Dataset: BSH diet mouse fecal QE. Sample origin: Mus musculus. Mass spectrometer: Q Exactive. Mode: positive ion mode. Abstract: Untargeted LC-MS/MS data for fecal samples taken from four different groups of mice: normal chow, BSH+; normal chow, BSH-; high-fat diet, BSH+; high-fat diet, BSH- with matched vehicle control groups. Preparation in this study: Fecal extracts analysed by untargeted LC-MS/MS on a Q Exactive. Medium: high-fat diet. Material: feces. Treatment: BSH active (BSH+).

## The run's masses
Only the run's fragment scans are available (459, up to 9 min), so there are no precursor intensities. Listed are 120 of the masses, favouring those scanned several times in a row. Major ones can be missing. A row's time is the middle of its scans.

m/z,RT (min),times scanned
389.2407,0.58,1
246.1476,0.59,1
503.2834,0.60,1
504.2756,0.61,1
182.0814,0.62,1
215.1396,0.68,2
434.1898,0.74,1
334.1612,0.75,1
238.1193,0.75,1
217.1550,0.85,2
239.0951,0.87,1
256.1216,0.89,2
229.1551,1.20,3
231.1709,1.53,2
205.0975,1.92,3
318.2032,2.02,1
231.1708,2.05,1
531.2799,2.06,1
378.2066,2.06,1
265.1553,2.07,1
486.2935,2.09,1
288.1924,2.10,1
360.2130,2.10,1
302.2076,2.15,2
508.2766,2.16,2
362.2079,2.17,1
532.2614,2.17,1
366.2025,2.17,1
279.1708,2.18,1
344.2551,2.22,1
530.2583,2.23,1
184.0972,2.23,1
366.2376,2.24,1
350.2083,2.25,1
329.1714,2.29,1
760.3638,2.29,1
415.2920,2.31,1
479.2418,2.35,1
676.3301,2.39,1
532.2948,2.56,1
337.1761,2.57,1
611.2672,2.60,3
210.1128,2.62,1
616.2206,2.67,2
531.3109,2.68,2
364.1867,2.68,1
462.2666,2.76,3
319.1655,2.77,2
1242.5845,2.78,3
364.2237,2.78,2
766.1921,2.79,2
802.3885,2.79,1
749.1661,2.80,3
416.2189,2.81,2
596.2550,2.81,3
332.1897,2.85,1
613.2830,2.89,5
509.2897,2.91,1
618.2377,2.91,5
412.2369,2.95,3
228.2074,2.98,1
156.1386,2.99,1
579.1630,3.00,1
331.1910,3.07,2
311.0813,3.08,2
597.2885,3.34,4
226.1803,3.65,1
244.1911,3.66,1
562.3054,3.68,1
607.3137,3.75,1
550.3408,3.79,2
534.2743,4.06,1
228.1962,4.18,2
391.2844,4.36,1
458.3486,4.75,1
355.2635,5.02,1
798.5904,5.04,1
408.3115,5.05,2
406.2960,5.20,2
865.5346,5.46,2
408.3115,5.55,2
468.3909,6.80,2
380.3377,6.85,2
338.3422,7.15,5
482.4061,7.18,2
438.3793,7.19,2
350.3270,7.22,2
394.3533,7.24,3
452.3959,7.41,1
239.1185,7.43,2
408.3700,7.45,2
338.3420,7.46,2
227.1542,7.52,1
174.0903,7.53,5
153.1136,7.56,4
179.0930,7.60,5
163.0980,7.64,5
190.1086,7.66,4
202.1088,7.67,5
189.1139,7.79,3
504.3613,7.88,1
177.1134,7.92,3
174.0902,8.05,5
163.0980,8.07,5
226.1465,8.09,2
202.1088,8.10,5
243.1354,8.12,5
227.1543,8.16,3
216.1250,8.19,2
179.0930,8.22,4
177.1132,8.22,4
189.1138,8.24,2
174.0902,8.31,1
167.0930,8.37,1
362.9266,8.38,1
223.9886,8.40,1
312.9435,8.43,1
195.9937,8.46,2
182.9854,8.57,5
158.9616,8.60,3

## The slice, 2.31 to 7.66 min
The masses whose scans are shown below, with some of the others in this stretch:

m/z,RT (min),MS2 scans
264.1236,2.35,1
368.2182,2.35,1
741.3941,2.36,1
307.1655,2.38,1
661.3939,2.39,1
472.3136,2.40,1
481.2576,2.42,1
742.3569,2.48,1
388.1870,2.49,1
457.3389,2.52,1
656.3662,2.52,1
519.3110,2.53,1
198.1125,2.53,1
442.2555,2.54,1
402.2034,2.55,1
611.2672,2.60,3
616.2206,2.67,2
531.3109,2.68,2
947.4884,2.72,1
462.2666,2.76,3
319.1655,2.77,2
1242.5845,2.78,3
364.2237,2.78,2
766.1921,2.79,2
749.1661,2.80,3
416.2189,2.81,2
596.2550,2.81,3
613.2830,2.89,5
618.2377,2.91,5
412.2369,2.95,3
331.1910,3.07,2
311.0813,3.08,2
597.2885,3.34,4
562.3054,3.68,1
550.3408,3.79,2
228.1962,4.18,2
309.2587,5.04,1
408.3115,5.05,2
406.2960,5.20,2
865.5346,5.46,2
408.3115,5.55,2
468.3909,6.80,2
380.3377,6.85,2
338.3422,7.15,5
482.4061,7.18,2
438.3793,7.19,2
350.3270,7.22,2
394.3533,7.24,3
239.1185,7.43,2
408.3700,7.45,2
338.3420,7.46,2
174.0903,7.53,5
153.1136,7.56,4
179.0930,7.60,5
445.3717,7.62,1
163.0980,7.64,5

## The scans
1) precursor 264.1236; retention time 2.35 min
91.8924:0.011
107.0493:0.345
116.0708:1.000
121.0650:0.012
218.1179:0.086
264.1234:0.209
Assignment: Likely formula C14H17NO4 ([M+H]+, ion C14H18NO4+).
Ranked candidates for C14H17NO4 [M+H]+:
- O=C(O)C1CCCN1C(=O)CCc1ccc(O)cc1 (in silico) (0.21)
- other (0.79)
Fragment ions:
- 264.1234 = precursor
- 218.1179 = C13H16NO2+ (loss of CH2O2)
- 116.0708 = C5H10NO2+
- 107.0493 = C7H7O+

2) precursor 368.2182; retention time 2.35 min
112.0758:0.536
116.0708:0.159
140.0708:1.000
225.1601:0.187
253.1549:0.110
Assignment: Likely formula C18H29N3O5 ([M+H]+, ion C18H30N3O5+). Likely class: Polypeptides.
Ranked candidates for C18H29N3O5 [M+H]+:
- CCC(C)C(NC(=O)C1CCCN1C(C)=O)C(=O)N1CCCC1C(=O)O (in silico) (0.16)
- CC(=O)N1CCCC1C(=O)NC(CC(C)C)C(=O)N1CCCC1C(=O)O (in silico) (0.09)
- other (0.75)
Fragment ions:
- 253.1549 = C13H21N2O3+
- 225.1601 = C12H21N2O2+
- 140.0708 = C7H10NO2+
- 116.0708 = C5H10NO2+
- 112.0758 = C6H10NO+

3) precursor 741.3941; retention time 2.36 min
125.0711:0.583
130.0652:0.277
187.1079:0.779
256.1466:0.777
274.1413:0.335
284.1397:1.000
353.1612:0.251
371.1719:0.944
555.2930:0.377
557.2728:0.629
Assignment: Likely formula C36H52N8O9 ([M+H]+, ion C36H53N8O9+).
Ranked candidates for C36H52N8O9 [M+H]+:
- CCC(C)C(NC(=O)C(C)N)C(=O)N1CCCC1C(=O)NC(Cc1c[nH]c2ccccc12)C(=O)NC(CO)C(=O)N1CCCC1C(=O)NC(C)C(=O)O (in silico) (0.12)
- other (0.88)
Fragment ions:
- 557.2728 = C27H37N6O7+
- 555.2930 = C28H39N6O6+
- 371.1719 = C19H23N4O4+
- 353.1612 = C19H21N4O3+
- 284.1397 = C16H18N3O2+
- 274.1413 = C12H16N7O+
- 256.1466 = C17H20O2+•
- 187.1079 = C8H15N2O3+
- 130.0652 = C9H8N+
- 125.0711 = C6H9N2O+

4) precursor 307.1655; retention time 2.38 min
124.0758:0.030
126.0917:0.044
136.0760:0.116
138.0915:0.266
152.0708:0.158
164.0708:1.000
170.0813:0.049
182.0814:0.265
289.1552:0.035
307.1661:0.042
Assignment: Ion formula C16H23N2O4+; adduct and structure open.
Fragment ions:
- 307.1661 = precursor
- 182.0814 = C9H12NO3+
- 170.0813 = C8H12NO3+
- 164.0708 = C9H10NO2+
- 152.0708 = C8H10NO2+
- 138.0915 = C8H12NO+
- 136.0760 = C8H10NO+
- 126.0917 = C7H12NO+

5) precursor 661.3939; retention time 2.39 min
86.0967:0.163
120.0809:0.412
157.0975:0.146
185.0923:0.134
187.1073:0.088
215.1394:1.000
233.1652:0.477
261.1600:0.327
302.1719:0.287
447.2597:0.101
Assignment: Likely formula C33H52N6O8 ([M+H]+, ion C33H53N6O8+). Likely class: Polypeptides.
Ranked candidates for C33H52N6O8 [M+H]+:
- CC(C)CC(NC(=O)C(N)Cc1ccccc1)C(=O)NC(C(=O)NC(CO)C(=O)N1CCCC1C(=O)NC(C(=O)O)C(C)C)C(C)C (in silico) (0.14)
- other (0.86)
Fragment ions:
- 447.2597 = C23H35N4O5+
- 302.1719 = C13H24N3O5+
- 261.1600 = C15H21N2O2+
- 233.1652 = C14H21N2O+
- 215.1394 = C10H19N2O3+
- 187.1073 = C8H15N2O3+
- 185.0923 = C8H13N2O3+
- 157.0975 = C7H13N2O2+
- 120.0809 = C8H10N+
- 86.0967 = C5H12N+

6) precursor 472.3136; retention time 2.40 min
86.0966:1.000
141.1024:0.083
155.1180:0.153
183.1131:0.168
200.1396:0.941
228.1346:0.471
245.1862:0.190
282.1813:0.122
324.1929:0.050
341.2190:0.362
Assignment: Likely formula C22H41N5O6 ([M+H]+, ion C22H42N5O6+).
Fragment ions:
- 341.2190 = C16H29N4O4+
- 324.1929 = C16H26N3O4+
- 282.1813 = C14H24N3O3+
- 245.1862 = C12H25N2O3+
- 228.1346 = C10H18N3O3+
- 200.1396 = C9H18N3O2+
- 183.1131 = C9H15N2O2+
- 155.1180 = C8H15N2O+
- 141.1024 = C7H13N2O+
- 86.0966 = C5H12N+

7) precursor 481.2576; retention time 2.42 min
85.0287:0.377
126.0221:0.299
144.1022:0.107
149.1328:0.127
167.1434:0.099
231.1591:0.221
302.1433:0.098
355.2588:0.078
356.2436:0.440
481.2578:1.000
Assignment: Likely formula C21H40N2O8S ([M+H]+, ion C21H41N2O8S+). Likely class: Fatty Acyls.
Ranked candidates for C21H40N2O8S [M+H]+:
- C[N+](C)(C)CC(CC(=O)[O-])OC(=O)CCCCCCCCCCC(=O)NCCS(=O)(=O)O (in silico) (0.22)
- other (0.78)
Fragment ions:
- 481.2578 = precursor
- 356.2436 = C19H34NO5+
- 355.2588 = C19H35N2O4+
- 302.1433 = C14H24NO4S+
- 231.1591 = C12H23O4+
- 167.1434 = C11H19O+
- 149.1328 = C11H17+
- 144.1022 = C7H14NO2+
- 126.0221 = C2H8NO3S+
- 85.0287 = C4H5O2+

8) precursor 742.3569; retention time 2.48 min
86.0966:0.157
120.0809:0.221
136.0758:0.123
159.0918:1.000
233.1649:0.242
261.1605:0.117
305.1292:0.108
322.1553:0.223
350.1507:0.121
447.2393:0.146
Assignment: Likely formula C39H47N7O8 ([M+H]+, ion C39H48N7O8+).
Fragment ions:
- 350.1507 = C20H20N3O3+
- 322.1553 = C19H20N3O2+
- 305.1292 = C19H17N2O2+
- 261.1605 = C15H21N2O2+
- 233.1649 = C14H21N2O+
- 159.0918 = C10H11N2+
- 136.0758 = C8H10NO+
- 120.0809 = C8H10N+
- 86.0966 = C5H12N+

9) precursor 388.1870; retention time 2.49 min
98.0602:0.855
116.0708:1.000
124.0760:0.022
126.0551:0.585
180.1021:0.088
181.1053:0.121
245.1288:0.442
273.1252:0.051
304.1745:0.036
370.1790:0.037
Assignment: Likely formula C20H25N3O5 ([M+H]+, ion C20H26N3O5+).
Ranked candidates for C20H25N3O5 [M+H]+:
- O=CN1CCCC1C(=O)NC(Cc1ccccc1)C(=O)N1CCCC1C(=O)O (in silico) (0.20)
- O=C1CCN(C(=O)NC(Cc2ccccc2)C(=O)N2CCCC2C(=O)O)CC1 (0.03)
- other (0.77)
Fragment ions:
- 245.1288 = C14H17N2O2+
- 180.1021 = C10H14NO2+
- 126.0551 = C6H8NO2+
- 116.0708 = C5H10NO2+
- 98.0602 = C5H8NO+

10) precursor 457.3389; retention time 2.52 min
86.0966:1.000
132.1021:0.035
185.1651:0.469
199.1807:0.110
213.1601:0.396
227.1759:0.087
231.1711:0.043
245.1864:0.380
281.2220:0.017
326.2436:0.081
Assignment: Likely formula C23H44N4O5 ([M+H]+, ion C23H45N4O5+).
Fragment ions:
- 326.2436 = C17H32N3O3+
- 245.1864 = C12H25N2O3+
- 231.1711 = C11H23N2O3+
- 227.1759 = C12H23N2O2+
- 213.1601 = C11H21N2O2+
- 199.1807 = C11H23N2O+
- 185.1651 = C10H21N2O+
- 86.0966 = C5H12N+

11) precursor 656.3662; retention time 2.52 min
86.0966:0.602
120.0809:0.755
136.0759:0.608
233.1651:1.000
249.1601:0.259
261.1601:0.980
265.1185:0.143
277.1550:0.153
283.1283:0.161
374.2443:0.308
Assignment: Likely formula C34H49N5O8 ([M+H]+, ion C34H50N5O8+).
Ranked candidates for C34H49N5O8 [M+H]+:
- CC(C)CC(NC(=O)C(N)Cc1ccccc1)C(=O)NC(CC(C)C)C(=O)NC(Cc1ccc(O)cc1)C(=O)NC(C(=O)O)C(C)O (in silico) (0.11)
- other (0.89)
Fragment ions:
- 374.2443 = C21H32N3O3+
- 277.1550 = C15H21N2O3+
- 265.1185 = C13H17N2O4+
- 261.1601 = C15H21N2O2+
- 249.1601 = C14H21N2O2+
- 233.1651 = C14H21N2O+
- 136.0759 = C8H10NO+
- 120.0809 = C8H10N+
- 86.0966 = C5H12N+

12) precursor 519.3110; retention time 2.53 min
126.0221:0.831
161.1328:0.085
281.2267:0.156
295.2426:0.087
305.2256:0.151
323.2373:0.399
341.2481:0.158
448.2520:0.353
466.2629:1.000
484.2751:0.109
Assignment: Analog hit: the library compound | CC(CCC(=O)O)C1CCC2C3C(O)CC4CC(NCCS(=O)(=O)O)CCC4(C)C3CCC12C | [M+NH4]+ | delta +1.9793 | +O -CH2. Formula C25H43NO7S, [M+NH4]+. The formula is firmer than the structure.
Fragment ions:
- 466.2629 = C25H40NO5S+ (loss of 2 H2O + NH3)
- 448.2520 = C25H38NO4S+
- 341.2481 = C23H33O2+
- 161.1328 = C12H17+
- 126.0221 = C2H8NO3S+

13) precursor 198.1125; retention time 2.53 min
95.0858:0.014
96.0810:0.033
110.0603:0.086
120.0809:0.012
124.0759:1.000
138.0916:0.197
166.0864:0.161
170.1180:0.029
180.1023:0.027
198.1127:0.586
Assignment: Likely formula C10H15NO3 ([M+H]+, ion C10H16NO3+).
Fragment ions:
- 198.1127 = precursor
- 166.0864 = C9H12NO2+ (loss of CH4O)
- 138.0916 = C8H12NO+ (loss of C2H4O2)
- 124.0759 = C7H10NO+ (loss of C3H6O2)
- 110.0603 = C6H8NO+ (loss of C4H8O2)

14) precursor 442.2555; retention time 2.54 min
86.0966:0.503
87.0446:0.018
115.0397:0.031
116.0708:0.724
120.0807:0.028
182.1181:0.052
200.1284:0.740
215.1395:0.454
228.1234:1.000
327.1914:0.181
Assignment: Likely formula C21H35N3O7 ([M+H]+, ion C21H36N3O7+). Likely class: Carboxylic acids and derivatives.
Ranked candidates for C21H35N3O7 [M+H]+:
- CC(C)CC(NC(=O)CCCC(=O)O)C(=O)NC(C(=O)N1CCCC1C(=O)O)C(C)C (in silico) (0.07)
- CCC(C)C(NC(=O)CCCC(=O)O)C(=O)NC(C(=O)N1CCCC1C(=O)O)C(C)C (in silico) (0.04)
- COC(=O)CCC(=O)NC(CC(C)C)C(=O)NC(C(=O)N1CCCC1C(=O)O)C(C)C (0.04)
- other (0.85)
Fragment ions:
- 327.1914 = C16H27N2O5+
- 228.1234 = C11H18NO4+
- 215.1395 = C10H19N2O3+
- 200.1284 = C10H18NO3+
- 182.1181 = C10H16NO2+
- 116.0708 = C5H10NO2+
- 86.0966 = C5H12N+

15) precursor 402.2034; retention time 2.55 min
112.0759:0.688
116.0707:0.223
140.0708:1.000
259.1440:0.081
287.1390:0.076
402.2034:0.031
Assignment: Likely formula C21H27N3O5 ([M+H]+, ion C21H28N3O5+).
Ranked candidates for C21H27N3O5 [M+H]+:
- CC(=O)N1CCCC1C(=O)NC(Cc1ccccc1)C(=O)N1CCCC1C(=O)O (in silico) (0.20)
- other (0.80)
Fragment ions:
- 402.2034 = precursor
- 287.1390 = C16H19N2O3+
- 259.1440 = C15H19N2O2+
- 140.0708 = C7H10NO2+
- 116.0707 = C5H10NO2+
- 112.0759 = C6H10NO+

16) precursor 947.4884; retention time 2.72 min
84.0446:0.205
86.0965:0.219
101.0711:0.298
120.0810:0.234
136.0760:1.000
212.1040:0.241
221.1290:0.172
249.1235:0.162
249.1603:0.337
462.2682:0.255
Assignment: Likely formula C48H66N8O12 ([M+H]+, ion C48H67N8O12+).
Fragment ions:
- 462.2682 = C18H36N7O7+
- 249.1603 = C14H21N2O2+
- 249.1235 = C13H17N2O3+
- 221.1290 = C12H17N2O2+
- 212.1040 = C9H14N3O3+
- 136.0760 = C8H10NO+
- 120.0810 = C8H10N+
- 101.0711 = C4H9N2O+
- 86.0965 = C5H12N+
- 84.0446 = C4H6NO+

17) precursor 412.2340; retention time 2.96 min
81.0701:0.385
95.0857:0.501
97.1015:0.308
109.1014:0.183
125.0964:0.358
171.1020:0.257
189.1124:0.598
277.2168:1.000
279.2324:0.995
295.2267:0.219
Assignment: Formula candidates: C21H34NO7+ 0.81. Assuming C21H34NO7+: assigned ions: 295.2267 C18H31O3+, 279.2324 C18H31O2+, 277.2168 C18H29O2+, 189.1124 C9H17O4+, 171.1020 C9H15O3+, 125.0964 C8H13O+, 109.1014 C8H13+, 97.1015 C7H13+, 95.0857 C7H11+, 81.0701 C6H9+.

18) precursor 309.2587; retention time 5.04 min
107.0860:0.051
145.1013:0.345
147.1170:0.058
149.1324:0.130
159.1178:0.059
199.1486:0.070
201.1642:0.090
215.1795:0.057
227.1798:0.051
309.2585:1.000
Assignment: Best ion formula, uncertain: C23H33+. May be an in-source fragment.
Fragment ions:
- 309.2585 = precursor
- 227.1798 = C17H23+ (loss of C6H10)
- 215.1795 = C16H23+ (loss of C7H10)
- 201.1642 = C15H21+
- 199.1486 = C15H19+
- 159.1178 = C12H15+
- 149.1324 = C11H17+
- 147.1170 = C11H15+
- 145.1013 = C11H13+
- 107.0860 = C8H11+

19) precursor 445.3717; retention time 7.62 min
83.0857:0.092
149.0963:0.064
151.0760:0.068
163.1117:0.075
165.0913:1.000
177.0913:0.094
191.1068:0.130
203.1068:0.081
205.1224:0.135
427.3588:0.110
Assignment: Formula candidates: C26H53O3S+ 0.65. If right, neutral C26H52O3S, [M+H]+. Assuming C26H53O3S+: fragment formulas: 163.1117 C11H15O+, 149.0963 C10H13O+, 83.0857 C6H11+.

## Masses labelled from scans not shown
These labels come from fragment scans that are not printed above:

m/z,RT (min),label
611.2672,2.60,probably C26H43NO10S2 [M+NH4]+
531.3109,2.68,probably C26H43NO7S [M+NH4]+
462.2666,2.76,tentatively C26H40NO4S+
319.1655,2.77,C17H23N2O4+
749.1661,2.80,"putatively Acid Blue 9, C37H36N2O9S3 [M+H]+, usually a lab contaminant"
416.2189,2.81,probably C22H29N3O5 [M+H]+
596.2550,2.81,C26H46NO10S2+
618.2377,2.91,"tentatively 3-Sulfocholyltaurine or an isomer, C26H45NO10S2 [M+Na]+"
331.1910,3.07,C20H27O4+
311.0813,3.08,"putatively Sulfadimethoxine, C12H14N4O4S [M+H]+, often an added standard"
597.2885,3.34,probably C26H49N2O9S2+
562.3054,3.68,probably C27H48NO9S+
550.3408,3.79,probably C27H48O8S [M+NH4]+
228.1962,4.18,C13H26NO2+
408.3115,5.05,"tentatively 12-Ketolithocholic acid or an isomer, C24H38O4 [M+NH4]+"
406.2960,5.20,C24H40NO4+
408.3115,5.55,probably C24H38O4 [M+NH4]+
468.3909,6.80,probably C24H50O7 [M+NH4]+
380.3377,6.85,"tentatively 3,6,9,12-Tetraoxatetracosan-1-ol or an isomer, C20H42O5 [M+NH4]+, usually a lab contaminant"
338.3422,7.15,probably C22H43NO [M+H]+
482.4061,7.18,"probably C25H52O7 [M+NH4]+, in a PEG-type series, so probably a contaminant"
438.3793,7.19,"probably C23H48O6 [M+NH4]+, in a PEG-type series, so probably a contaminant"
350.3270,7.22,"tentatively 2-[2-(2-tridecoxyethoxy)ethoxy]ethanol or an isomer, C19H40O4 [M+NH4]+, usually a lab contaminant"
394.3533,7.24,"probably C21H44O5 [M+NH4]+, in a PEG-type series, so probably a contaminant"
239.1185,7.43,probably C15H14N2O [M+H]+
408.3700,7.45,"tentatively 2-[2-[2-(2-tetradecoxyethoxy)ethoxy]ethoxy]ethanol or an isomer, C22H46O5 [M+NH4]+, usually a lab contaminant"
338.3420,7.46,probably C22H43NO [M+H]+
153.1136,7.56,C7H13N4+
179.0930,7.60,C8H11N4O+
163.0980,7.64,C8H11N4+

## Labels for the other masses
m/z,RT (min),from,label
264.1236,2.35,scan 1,probably C14H17NO4 [M+H]+
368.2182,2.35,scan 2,probably C18H29N3O5 [M+H]+
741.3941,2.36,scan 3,probably C36H52N8O9 [M+H]+
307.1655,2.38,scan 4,C16H23N2O4+
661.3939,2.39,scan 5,probably C33H52N6O8 [M+H]+
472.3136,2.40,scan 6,probably C22H41N5O6 [M+H]+
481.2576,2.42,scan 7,probably C21H40N2O8S [M+H]+
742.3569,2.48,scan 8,probably C39H47N7O8 [M+H]+
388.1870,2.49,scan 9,probably C20H25N3O5 [M+H]+
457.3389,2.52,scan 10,probably C23H44N4O5 [M+H]+
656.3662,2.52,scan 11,probably C34H49N5O8 [M+H]+
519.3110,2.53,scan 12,probably C25H43NO7S [M+NH4]+
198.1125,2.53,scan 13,probably C10H15NO3 [M+H]+
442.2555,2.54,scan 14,probably C21H35N3O7 [M+H]+
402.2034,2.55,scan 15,probably C21H27N3O5 [M+H]+
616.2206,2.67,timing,probably [M+Na]+ of the molecule that gives 611.2672 (C26H43NO10S2)
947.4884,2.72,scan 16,probably C48H66N8O12 [M+H]+
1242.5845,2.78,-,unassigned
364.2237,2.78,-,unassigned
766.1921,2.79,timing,"probably [M+NH4]+ of the molecule that gives 749.1661 (putatively Acid Blue 9), usually a lab contaminant"
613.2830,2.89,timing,probably [M+NH4]+ of the molecule that gives 618.2377 (tentatively 3-Sulfocholyltaurine or an isomer)
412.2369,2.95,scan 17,unassigned
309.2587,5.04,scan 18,tentatively C23H33+
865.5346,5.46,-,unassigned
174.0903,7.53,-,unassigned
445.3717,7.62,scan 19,unassigned

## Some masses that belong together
- At 2.60 min, 2 masses probably come from one molecule, C26H43NO10S2: 611.2672 [M+NH4]+ and 616.2206 [M+Na]+.
- At 2.80 min, 2 masses probably come from one molecule, putatively Acid Blue 9 (C37H36N2O9S3), usually a lab contaminant: 749.1661 [M+H]+ and 766.1921 [M+NH4]+.
- At 2.91 min, 2 masses probably come from one molecule, tentatively 3-Sulfocholyltaurine or an isomer (C26H45NO10S2): 618.2377 [M+Na]+ and 613.2830 [M+NH4]+.